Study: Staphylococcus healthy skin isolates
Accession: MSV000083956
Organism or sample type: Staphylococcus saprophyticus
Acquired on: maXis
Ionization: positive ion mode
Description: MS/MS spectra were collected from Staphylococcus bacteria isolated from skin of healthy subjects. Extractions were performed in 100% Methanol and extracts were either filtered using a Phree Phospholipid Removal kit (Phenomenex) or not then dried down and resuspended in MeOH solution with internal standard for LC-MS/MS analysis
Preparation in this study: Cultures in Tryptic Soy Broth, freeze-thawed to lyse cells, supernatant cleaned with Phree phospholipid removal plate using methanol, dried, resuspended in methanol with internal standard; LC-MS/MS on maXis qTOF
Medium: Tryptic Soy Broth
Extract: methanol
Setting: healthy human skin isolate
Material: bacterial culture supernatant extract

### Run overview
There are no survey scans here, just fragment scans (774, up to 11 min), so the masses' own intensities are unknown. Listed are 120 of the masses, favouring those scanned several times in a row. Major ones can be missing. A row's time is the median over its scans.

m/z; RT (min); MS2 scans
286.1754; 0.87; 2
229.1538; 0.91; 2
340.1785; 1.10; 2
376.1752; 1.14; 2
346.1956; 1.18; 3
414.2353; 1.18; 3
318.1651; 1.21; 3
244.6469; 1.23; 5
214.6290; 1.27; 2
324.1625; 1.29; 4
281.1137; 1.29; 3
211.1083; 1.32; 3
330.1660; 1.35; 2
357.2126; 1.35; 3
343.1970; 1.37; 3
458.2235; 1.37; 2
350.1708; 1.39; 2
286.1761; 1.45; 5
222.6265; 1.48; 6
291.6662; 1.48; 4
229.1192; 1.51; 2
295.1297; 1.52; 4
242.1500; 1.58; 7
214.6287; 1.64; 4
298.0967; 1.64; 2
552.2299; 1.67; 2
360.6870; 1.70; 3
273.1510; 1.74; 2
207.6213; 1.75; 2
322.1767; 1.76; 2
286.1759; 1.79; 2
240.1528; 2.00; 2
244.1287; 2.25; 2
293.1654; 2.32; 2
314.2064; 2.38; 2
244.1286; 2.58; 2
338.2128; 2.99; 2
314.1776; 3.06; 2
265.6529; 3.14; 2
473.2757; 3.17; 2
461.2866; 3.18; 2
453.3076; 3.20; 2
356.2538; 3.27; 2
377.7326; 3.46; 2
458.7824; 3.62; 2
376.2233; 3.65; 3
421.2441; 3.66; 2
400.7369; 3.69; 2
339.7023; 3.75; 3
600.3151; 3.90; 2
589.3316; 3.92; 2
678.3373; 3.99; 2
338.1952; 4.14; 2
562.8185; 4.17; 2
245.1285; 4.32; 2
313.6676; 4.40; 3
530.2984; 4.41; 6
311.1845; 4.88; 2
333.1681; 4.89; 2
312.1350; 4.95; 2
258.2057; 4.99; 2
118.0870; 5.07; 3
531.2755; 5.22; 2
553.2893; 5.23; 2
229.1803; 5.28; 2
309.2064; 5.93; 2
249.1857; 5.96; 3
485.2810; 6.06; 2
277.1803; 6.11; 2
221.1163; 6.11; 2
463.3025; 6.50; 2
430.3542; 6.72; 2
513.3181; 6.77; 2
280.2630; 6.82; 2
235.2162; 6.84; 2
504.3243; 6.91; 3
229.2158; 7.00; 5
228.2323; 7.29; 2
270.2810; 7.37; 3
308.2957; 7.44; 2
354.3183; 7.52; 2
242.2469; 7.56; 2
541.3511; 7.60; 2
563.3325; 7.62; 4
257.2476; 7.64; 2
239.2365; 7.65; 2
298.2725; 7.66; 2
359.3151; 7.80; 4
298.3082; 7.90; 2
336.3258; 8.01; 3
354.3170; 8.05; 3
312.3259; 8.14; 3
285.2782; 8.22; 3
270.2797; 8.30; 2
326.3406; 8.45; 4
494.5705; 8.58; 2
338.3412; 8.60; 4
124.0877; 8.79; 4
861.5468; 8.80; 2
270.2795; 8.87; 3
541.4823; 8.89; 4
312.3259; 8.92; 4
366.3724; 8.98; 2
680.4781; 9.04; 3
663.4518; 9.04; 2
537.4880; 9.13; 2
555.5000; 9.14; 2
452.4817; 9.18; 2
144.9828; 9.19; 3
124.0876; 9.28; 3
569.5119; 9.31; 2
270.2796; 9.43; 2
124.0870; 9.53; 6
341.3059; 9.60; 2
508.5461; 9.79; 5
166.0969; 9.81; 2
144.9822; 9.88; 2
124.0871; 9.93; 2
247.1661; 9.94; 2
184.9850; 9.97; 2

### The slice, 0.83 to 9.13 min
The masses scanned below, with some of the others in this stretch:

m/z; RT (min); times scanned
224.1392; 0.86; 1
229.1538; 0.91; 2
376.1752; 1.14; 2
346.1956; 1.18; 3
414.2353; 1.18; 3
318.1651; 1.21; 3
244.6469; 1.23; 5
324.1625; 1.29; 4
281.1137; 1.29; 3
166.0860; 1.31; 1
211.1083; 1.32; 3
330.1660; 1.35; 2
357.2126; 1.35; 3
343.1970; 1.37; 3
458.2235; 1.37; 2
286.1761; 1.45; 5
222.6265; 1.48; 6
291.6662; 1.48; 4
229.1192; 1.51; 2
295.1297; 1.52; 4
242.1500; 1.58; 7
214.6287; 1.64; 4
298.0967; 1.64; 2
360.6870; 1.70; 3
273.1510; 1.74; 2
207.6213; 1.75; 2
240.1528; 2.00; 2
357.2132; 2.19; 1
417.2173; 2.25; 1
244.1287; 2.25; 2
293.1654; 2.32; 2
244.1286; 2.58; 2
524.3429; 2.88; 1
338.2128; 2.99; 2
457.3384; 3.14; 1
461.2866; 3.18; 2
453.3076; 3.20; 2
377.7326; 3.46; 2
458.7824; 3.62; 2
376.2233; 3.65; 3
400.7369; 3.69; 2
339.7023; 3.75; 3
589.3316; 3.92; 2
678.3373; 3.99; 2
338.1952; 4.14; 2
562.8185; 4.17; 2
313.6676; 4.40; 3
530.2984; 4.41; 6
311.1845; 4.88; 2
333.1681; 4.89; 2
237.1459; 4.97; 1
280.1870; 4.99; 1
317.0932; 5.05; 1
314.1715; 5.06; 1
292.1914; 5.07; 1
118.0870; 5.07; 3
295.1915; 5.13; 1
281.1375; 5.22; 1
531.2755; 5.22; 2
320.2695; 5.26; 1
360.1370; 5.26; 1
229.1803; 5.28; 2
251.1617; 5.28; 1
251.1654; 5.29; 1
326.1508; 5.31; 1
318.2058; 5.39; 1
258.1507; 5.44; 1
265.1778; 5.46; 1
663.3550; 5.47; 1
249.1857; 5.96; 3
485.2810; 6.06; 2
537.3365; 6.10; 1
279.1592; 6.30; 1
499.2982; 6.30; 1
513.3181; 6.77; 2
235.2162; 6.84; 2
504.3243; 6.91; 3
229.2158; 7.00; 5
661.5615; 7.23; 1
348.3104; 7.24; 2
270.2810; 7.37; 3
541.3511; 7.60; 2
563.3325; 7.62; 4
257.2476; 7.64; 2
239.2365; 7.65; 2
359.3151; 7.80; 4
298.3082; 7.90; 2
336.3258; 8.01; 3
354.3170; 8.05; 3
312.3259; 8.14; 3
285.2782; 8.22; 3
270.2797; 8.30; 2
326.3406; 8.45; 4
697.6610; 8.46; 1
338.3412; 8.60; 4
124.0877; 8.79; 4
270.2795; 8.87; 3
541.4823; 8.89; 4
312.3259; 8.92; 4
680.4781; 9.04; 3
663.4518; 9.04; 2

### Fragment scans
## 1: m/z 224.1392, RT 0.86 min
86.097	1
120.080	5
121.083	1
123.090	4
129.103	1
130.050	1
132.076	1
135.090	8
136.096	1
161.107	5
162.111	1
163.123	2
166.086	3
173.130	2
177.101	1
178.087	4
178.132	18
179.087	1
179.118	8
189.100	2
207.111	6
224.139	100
Likely formula C11H17N3O2 ([M+H]+, ion C11H18N3O2+). Likely class: Carboxylic acids and derivatives.
Peak assignments:
86.097 C5H12N+
120.080 C8H10N+
123.090 C7H11N2+
129.103 C6H13N2O+ (loss of C5H5NO)
135.090 C8H11N2+ (loss of C3H7NO2)
161.107 C10H13N2+ (loss of CH5NO2)
163.123 C10H15N2+ (loss of CH3NO2)
166.086 C9H12NO2+ (loss of C2H6N2)
177.101 C10H13N2O+ (loss of CH5NO)
178.087 C10H12NO2+ (loss of CH6N2)
178.132 C10H16N3+ (loss of CH2O2)
179.118 C10H15N2O+ (loss of CH3NO)
207.111 C11H15N2O2+ (loss of NH3)
224.139 C11H18N3O2+ precursor

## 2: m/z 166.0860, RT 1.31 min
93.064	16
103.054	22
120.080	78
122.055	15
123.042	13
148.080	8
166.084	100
The ion is C9H12NO2+. May be an in-source fragment.
Peak assignments:
103.054 C8H7+ (loss of CH5NO2)
120.080 C8H10N+ (loss of CH2O2)
166.084 C9H12NO2+ precursor

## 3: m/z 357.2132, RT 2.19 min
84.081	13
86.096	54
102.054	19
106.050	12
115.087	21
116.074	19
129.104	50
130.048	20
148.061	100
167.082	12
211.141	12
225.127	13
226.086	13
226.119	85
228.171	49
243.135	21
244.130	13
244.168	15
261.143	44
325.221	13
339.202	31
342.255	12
The ion is C16H29N4O5+.
Peak assignments:
84.081 C5H10N+
86.096 C5H12N+
102.054 C4H8NO2+
106.050 C3H8NO3+
115.087 C5H11N2O+
129.104 C6H13N2O+
148.061 C5H10NO4+
167.082 C8H11N2O2+
211.141 C6H19N4O4+
226.119 C10H16N3O3+
228.171 C11H22N3O2+
243.135 C11H19N2O4+
261.143 C11H21N2O5+ (loss of C5H8N2)
339.202 C16H27N4O4+ (loss of H2O)

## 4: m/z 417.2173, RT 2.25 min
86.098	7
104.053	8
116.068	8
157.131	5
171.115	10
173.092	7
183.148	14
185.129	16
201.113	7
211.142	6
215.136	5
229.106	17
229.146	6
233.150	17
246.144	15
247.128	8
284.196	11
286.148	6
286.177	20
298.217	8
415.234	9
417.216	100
Likely formula C18H32N4O5S ([M+H]+, ion C18H33N4O5S+). A better scan would help confirm this.
Peak assignments:
86.098 C5H12N+
104.053 C4H10NS+
171.115 C13H15+
173.092 C7H13N2O3+
183.148 C10H19N2O+
185.129 C9H17N2O2+
211.142 C11H19N2O2+
233.150 C10H21N2O4+
246.144 C10H20N3O4+
247.128 C10H19N2O5+
284.196 C14H26N3O3+
286.148 C14H24NO3S+
286.177 C13H24N3O4+
298.217 C17H32NOS+
417.216 C18H33N4O5S+ precursor

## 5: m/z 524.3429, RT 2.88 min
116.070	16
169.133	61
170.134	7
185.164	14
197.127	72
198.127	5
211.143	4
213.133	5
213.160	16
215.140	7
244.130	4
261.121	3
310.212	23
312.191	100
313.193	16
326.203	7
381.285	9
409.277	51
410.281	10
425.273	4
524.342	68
Likely formula C26H45N5O6 ([M+H]+, ion C26H46N5O6+). Likely class: Polypeptides.
Chance of each structure for C26H45N5O6 [M+H]+:
CC(C)CC(NC(=O)C(N)C(C)C)C(=O)N1CCCC1C(=O)NC(C(=O)N1CCCC1C(=O)O)C(C)C: 0.45
CCC(C)C(NC(=O)C(N)C(C)C)C(=O)N1CCCC1C(=O)NC(C(=O)N1CCCC1C(=O)O)C(C)C (in silico): 0.05
not listed: 0.50
Peak assignments:
116.070 C5H10NO2+
169.133 C9H17N2O+
185.164 C10H21N2O+
197.127 C10H17N2O2+
198.127 C14H16N+
213.133 C9H17N4O2+
213.160 C11H21N2O2+
310.212 C16H28N3O3+
312.191 C15H26N3O4+
326.203 C11H28N5O6+
409.277 C21H37N4O4+
425.273 C21H37N4O5+ (loss of C5H9NO)
524.342 C26H46N5O6+ precursor

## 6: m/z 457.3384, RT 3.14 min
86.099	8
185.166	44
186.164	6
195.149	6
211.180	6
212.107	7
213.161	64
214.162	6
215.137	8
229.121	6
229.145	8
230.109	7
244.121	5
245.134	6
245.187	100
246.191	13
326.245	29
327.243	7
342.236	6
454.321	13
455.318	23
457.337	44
Likely formula C23H44N4O5 ([M+H]+, ion C23H45N4O5+).
Peak assignments:
185.166 C10H21N2O+
195.149 C11H19N2O+
211.180 C12H23N2O+
212.107 C14H14NO+
213.161 C11H21N2O2+
215.137 C10H19N2O3+
229.121 C15H17O2+
245.134 C19H17+
327.243 C21H31N2O+
342.236 C17H32N3O4+
457.337 C23H45N4O5+ precursor

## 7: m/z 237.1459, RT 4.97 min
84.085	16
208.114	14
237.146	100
Best ion formula, uncertain: C14H21O3+. A better scan would help confirm this.

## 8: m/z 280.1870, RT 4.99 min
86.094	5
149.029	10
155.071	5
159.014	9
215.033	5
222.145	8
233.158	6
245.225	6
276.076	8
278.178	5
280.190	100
The ion is C14H27NNaO3+. This ion alone may not settle the call.

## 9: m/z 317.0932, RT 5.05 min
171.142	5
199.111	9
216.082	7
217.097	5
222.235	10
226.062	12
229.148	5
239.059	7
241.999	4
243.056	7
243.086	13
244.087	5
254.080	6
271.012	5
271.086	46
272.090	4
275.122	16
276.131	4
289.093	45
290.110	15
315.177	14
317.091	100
Best ion formula, uncertain: C19H13N2O3+. A better scan would help confirm this.

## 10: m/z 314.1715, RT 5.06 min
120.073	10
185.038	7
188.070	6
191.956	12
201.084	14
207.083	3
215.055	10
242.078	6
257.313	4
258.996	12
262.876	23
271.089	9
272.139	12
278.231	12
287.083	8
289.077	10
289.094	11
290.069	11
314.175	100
Best ion formula, uncertain: C17H25NNaO3+. This ion alone may not settle the call.

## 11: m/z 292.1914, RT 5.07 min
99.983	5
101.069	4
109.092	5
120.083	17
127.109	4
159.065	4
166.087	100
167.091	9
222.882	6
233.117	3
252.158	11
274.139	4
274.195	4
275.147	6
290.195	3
Likely formula C17H25NO3 ([M+H]+, ion C17H26NO3+). A better scan would help confirm this.
Chance of each structure for C17H25NO3 [M+H]+:
Phe-C8:0, CCCCCCCC(=O)NC(Cc1ccccc1)C(=O)O: 0.23
CC(C)CCCCC(=O)NC(Cc1ccccc1)C(=O)O (in silico): 0.05
CCC(C)CCCC(=O)NC(Cc1ccccc1)C(=O)O (in silico): 0.03
not listed: 0.69
Peak assignments:
166.087 C9H12NO2+
252.158 C14H22NO3+ (loss of C3H4)

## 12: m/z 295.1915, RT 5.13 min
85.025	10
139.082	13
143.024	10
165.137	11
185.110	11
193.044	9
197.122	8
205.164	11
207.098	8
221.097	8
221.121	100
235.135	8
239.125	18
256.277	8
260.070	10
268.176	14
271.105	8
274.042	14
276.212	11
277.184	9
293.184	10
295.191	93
Best ion formula, uncertain: C17H27O4+. Much of the strong signal is not assigned to this ion.

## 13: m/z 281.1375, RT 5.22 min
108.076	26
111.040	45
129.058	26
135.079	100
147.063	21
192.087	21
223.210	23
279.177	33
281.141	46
The ion is C15H21O5+. A better scan would help confirm this. Much of the strong signal is not assigned to this ion.

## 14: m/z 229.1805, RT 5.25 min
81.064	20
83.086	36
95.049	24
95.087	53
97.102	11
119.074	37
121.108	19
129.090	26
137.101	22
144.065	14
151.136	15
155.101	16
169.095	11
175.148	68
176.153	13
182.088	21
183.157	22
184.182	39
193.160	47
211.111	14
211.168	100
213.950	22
Best ion formula, uncertain: C13H25O3+.
Chance of each structure for C13H24O3 [M+H]+:
3-(7-hydroxy-6-methylheptyl)-4-methyloxolan-2-one, CC(CO)CCCCCC1C(=O)OCC1C: 0.13
12-keto tridecanoic acid, CC(=O)CCCCCCCCCCC(=O)O: 0.05
not listed: 0.82
Peak assignments:
83.086 C6H11+
95.049 C6H7O+
95.087 C7H11+
97.102 C7H13+
129.090 C7H13O2+
175.148 C13H19+ (loss of 3 H2O)
193.160 C13H21O+ (loss of 2 H2O)
211.168 C13H23O2+ (loss of H2O)

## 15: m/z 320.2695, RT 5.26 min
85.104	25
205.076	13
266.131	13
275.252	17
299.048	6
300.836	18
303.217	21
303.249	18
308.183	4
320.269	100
The ion is C19H34N3O+. A better scan would help confirm this. Much of the strong signal is not assigned to this ion.

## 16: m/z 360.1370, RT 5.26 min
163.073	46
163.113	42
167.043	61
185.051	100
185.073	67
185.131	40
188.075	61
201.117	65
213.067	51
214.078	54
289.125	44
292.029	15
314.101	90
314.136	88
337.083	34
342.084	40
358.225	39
The ion is C21H18N3O3+. A better scan would help confirm this.

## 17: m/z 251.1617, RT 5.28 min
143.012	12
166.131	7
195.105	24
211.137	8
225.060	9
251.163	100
Best ion formula, uncertain: C15H23O3+. A better scan would help confirm this.

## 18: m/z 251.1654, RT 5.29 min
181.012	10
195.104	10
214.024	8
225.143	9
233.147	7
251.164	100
Best ion formula, uncertain: C15H23O3+. A better scan would help confirm this.

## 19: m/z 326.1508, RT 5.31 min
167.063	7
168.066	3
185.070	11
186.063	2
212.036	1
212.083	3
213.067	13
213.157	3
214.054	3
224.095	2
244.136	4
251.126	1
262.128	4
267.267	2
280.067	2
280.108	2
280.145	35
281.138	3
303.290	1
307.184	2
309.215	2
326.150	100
Likely formula C18H19N3O3 ([M+H]+, ion C18H20N3O3+). A better scan would help confirm this.
Peak assignments:
185.070 C11H9N2O+
280.108 C16H14N3O2+ (loss of C2H6O)
280.145 C17H18N3O+ (loss of CH2O2)
326.150 C18H20N3O3+ precursor

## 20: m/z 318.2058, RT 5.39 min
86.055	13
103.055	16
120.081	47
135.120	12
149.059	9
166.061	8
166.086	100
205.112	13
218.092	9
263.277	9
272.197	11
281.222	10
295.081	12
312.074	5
The ion is C19H28NO3+.
Peak assignments:
103.055 C8H7+
120.081 C8H10N+
149.059 C9H9O2+
166.086 C9H12NO2+

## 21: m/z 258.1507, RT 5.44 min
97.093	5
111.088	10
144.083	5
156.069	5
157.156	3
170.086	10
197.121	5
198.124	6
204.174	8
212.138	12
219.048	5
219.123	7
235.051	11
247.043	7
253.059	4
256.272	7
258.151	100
Best ion formula, uncertain: C16H20NO2+. A better scan would help confirm this.

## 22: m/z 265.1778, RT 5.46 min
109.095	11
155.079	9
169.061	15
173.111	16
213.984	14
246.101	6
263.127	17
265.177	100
Best ion formula, uncertain: C14H26NaO3+. This ion alone may not settle the call.

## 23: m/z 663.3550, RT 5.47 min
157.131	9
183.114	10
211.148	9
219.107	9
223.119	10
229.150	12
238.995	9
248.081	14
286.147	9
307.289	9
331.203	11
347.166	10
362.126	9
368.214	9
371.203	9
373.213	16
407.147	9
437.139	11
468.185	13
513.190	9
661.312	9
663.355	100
Best ion formula, uncertain: C30H56NaO14+. This ion alone may not settle the call.
Peak assignments:
211.148 C16H19+
223.119 C9H19O6+
407.147 C15H28NaO11+
663.355 C30H56NaO14+ precursor

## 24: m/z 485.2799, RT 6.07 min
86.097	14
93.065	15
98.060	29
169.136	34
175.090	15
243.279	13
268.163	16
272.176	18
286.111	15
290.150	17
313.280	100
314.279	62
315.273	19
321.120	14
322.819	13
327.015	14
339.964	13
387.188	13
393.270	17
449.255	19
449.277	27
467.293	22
Precursor loses 2 H2O to 449.255. Low-mass fragments fit 86.097 C5H12N+.

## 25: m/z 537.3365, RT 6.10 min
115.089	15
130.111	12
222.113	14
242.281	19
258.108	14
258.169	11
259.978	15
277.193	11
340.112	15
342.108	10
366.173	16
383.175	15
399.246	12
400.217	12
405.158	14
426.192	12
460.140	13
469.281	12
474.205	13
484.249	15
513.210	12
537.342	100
Unassigned.

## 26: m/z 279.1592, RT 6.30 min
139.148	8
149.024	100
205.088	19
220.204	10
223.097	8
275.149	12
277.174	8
Likely formula C16H22O4 ([M+H]+, ion C16H23O4+).
Peak assignments:
139.148 C10H19+
149.024 C8H5O3+
205.088 C12H13O3+ (loss of C4H10O)
223.097 C12H15O4+ (loss of C4H8)

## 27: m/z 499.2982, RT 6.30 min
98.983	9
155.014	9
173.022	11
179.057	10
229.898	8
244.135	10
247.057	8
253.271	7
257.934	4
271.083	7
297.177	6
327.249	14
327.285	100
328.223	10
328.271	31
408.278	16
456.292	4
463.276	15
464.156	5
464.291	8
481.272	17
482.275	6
A weak lead: LPG 17:0, C23H47O9P, [M+H]+.
Peak assignments:
98.983 H4O4P+
179.057 C6H11O6+
327.249 C19H35O4+
327.285 C20H39O3+

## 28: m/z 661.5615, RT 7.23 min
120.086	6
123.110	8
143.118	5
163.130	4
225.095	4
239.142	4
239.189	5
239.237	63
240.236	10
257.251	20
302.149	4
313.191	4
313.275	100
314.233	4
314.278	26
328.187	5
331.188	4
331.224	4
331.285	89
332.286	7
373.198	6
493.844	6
The ion is C38H77O8+. Likely class: Glycerolipids.
Peak assignments:
225.095 C8H17O7+
239.237 C16H31O+
313.275 C19H37O3+
331.285 C19H39O4+

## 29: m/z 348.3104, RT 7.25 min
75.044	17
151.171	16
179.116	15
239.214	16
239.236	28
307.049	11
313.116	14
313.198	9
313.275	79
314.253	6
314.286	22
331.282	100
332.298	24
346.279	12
A weak lead: MG 16:0, C19H38O4, [M+NH4]+. A better scan would help confirm this.
Peak assignments:
75.044 C3H7O2+
239.236 C16H31O+
313.275 C19H37O3+ (loss of H2O + NH3)
331.282 C19H39O4+ (loss of NH3)

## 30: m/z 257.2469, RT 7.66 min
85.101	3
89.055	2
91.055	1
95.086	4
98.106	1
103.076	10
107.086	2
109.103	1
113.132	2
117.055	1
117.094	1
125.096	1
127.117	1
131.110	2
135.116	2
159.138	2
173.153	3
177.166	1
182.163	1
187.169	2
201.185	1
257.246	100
The ion is C16H33O2+. Likely class: Fatty Acyls.
Chance of each structure for C16H32O2 [M+H]+:
Methyl pentadecanoate, CCCCCCCCCCCCCCC(=O)OC: 0.47
not listed: 0.53
Peak assignments:
85.101 C6H13+
95.086 C7H11+
103.076 C5H11O2+
107.086 C8H11+
109.103 C8H13+
113.132 C8H17+
125.096 C8H13O+
135.116 C10H15+
159.138 C9H19O2+ (loss of C7H14)
173.153 C10H21O2+ (loss of C6H12)
187.169 C11H23O2+ (loss of C5H10)
201.185 C12H25O2+ (loss of C4H8)
257.246 C16H33O2+ precursor

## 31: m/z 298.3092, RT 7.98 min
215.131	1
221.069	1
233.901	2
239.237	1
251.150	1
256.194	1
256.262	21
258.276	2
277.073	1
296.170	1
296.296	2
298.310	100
Likely formula C19H39NO ([M+H]+, ion C19H40NO+).
Peak assignments:
239.237 C16H31O+ (loss of C3H9N)
256.262 C16H34NO+ (loss of C3H6)
258.276 C16H36NO+ (loss of C3H4)
298.310 C19H40NO+ precursor

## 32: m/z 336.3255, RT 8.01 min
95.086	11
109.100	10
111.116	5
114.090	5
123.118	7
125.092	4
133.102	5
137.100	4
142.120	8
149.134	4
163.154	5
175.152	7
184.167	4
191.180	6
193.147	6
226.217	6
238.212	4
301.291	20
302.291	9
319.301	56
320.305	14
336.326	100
Best ion formula, uncertain: C22H42NO+.
Peak assignments:
95.086 C7H11+
109.100 C8H13+
111.116 C8H15+
114.090 C6H12NO+
123.118 C9H15+
133.102 C10H13+
149.134 C11H17+
184.167 C11H22NO+
191.180 C14H23+
226.217 C14H28NO+
301.291 C22H37+ (loss of H2O + NH3)
319.301 C22H39O+ (loss of NH3)
336.326 C22H42NO+ precursor

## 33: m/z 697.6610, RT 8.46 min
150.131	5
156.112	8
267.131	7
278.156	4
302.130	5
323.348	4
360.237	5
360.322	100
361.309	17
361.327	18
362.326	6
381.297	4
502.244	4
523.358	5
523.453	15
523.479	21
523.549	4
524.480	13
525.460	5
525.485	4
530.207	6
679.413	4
Best ion formula, uncertain: C44H86N2NaO2+. A better scan would help confirm this.
Peak assignments:
523.479 C35H64NaO+
524.480 C34H63NNaO+
525.460 C34H62NaO2+

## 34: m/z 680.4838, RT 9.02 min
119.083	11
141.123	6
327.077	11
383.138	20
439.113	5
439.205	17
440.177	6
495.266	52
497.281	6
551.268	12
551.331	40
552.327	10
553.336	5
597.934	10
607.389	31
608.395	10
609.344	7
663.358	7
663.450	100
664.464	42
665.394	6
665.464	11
[M+NH4]+ of C42H63O4P, probably Tris(2,4-di-tert-butylphenyl)phosphate, CC(C)(C)c1ccc(OP(=O)(Oc2ccc(C(C)(C)C)cc2C(C)(C)C)Oc2ccc(C(C)(C)C)cc2C(C)(C)C)c(C(C)(C)C)c1. Likely class: Organic phosphoric acids and derivatives.
Chance of each structure for C42H63O4P [M+NH4]+:
Tris(2,4-di-tert-butylphenyl)phosphate, CC(C)(C)c1ccc(OP(=O)(Oc2ccc(C(C)(C)C)cc2C(C)(C)C)Oc2ccc(C(C)(C)C)cc2C(C)(C)C)c(C(C)(C)C)c1: 0.78
not listed: 0.22
Peak assignments:
383.138 C22H24O4P+
439.205 C26H32O4P+
495.266 C30H40O4P+
497.281 C30H42O4P+
551.331 C34H48O4P+
552.327 C33H47NO4P+
607.389 C38H56O4P+ (loss of C4H11N)
663.450 C42H64O4P+ (loss of NH3)

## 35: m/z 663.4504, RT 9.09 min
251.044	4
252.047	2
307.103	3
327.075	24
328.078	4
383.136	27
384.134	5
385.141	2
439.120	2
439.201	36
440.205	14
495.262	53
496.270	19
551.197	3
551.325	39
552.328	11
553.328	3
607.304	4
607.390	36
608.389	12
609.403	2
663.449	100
Elutes with scan 34, and together they fit one molecule, C42H63O4P, as [M+NH4]+ there and [M+H]+ here. So this ion is probably C42H64O4P+.
Peak assignments:
251.044 C12H12O4P+
327.075 C18H16O4P+
383.136 C22H24O4P+
439.201 C26H32O4P+
495.262 C30H40O4P+
551.325 C34H48O4P+
607.390 C38H56O4P+ (loss of C4H8)
663.449 C42H64O4P+ precursor

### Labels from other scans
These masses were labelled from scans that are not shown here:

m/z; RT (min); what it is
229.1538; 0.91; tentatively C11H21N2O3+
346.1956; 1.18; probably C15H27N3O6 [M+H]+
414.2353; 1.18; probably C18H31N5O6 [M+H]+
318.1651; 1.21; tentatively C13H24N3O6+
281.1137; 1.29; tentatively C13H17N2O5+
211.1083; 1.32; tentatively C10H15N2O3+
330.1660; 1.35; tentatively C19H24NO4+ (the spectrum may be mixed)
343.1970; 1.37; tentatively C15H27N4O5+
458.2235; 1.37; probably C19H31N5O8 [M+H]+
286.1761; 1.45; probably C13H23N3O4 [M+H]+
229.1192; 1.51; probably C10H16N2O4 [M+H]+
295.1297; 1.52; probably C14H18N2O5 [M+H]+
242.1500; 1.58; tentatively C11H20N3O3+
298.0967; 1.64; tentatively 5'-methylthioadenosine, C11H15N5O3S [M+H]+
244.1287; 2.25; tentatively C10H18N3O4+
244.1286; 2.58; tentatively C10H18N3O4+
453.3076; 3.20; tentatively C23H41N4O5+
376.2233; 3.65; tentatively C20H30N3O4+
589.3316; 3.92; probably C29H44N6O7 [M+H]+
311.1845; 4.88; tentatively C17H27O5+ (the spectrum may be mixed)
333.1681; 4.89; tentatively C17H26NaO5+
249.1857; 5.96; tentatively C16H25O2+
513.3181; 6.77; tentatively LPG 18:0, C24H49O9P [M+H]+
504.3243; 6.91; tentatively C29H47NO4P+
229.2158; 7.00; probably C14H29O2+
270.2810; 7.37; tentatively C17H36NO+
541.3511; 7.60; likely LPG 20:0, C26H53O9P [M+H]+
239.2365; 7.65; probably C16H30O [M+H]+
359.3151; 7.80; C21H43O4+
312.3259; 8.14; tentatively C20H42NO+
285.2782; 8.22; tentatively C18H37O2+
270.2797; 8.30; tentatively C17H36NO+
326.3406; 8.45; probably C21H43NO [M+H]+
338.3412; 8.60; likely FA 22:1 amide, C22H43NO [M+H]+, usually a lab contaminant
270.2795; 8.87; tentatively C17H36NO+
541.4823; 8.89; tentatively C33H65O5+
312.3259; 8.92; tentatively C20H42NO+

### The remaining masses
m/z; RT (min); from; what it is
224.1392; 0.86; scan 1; probably C11H17N3O2 [M+H]+
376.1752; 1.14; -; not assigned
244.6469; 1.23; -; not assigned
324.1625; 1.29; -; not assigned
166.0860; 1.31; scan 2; C9H12NO2+
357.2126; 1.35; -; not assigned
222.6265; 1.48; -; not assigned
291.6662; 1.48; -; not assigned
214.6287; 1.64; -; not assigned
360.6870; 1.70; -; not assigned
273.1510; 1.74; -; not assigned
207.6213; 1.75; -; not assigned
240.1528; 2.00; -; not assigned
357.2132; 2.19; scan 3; C16H29N4O5+
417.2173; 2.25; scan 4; probably C18H32N4O5S [M+H]+
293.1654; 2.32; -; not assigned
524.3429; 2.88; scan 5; probably C26H45N5O6 [M+H]+
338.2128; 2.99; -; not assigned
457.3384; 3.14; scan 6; probably C23H44N4O5 [M+H]+
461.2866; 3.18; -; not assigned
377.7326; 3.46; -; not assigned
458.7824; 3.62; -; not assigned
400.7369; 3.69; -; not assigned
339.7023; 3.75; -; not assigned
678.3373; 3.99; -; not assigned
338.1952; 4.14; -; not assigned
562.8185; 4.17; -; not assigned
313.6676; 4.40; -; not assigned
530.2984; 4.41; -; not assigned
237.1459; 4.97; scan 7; tentatively C14H21O3+
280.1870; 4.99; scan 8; probably C14H27NNaO3+
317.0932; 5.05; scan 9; tentatively C19H13N2O3+
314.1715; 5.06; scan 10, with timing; probably [M+Na]+ of the molecule that gives 292.1914 (C17H25NO3)
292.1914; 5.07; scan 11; probably C17H25NO3 [M+H]+
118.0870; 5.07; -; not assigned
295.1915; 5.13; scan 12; tentatively C17H27O4+ (the spectrum may be mixed)
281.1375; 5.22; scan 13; probably C15H21O5+ (the spectrum may be mixed)
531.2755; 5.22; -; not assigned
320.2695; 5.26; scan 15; probably C19H34N3O+ (the spectrum may be mixed)
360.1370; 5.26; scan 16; probably C21H18N3O3+
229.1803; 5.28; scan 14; tentatively C13H25O3+
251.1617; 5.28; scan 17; tentatively C15H23O3+
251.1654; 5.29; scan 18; tentatively C15H23O3+
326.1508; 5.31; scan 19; probably C18H19N3O3 [M+H]+
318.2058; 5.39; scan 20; C19H28NO3+
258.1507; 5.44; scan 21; tentatively C16H20NO2+
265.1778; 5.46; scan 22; tentatively C14H26NaO3+
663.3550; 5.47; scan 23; tentatively C30H56NaO14+
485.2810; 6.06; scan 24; not assigned
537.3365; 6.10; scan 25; not assigned
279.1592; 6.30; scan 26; probably C16H22O4 [M+H]+
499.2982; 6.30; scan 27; tentatively LPG 17:0, C23H47O9P [M+H]+
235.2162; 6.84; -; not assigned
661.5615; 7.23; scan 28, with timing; probably [2M+H]+ of the molecule that gives 348.3104 (tentatively MG 16:0)
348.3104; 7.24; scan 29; tentatively MG 16:0, C19H38O4 [M+NH4]+
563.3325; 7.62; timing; probably [M+Na]+ of the molecule that gives 541.3511 (likely LPG 20:0)
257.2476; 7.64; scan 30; C16H33O2+
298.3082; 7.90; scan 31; probably C19H39NO [M+H]+
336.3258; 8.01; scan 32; tentatively C22H42NO+
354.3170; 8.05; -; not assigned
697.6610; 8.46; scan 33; tentatively C44H86N2NaO2+
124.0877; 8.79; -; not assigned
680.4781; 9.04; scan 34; likely Tris(2,4-di-tert-butylphenyl)phosphate, C42H63O4P [M+NH4]+, usually a lab contaminant
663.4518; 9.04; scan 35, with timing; probably [M+H]+ of the molecule that gives 680.4781 (likely Tris(2,4-di-tert-butylphenyl)phosphate), usually a lab contaminant

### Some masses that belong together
- At 5.07 min, 2 masses probably come from one molecule, C17H25NO3: 292.1914 [M+H]+ and 314.1715 [M+Na]+.
- At 7.24 min, 2 masses probably come from one molecule, tentatively MG 16:0 (C19H38O4): 348.3104 [M+NH4]+ and 661.5615 [2M+H]+.
- At 7.60 min, 2 masses probably come from one molecule, likely LPG 20:0 (C26H53O9P): 541.3511 [M+H]+ and 563.3325 [M+Na]+.
- At 9.04 min, 2 masses probably come from one molecule, likely Tris(2,4-di-tert-butylphenyl)phosphate (C42H63O4P), usually a lab contaminant: 680.4781 [M+NH4]+ and 663.4518 [M+H]+.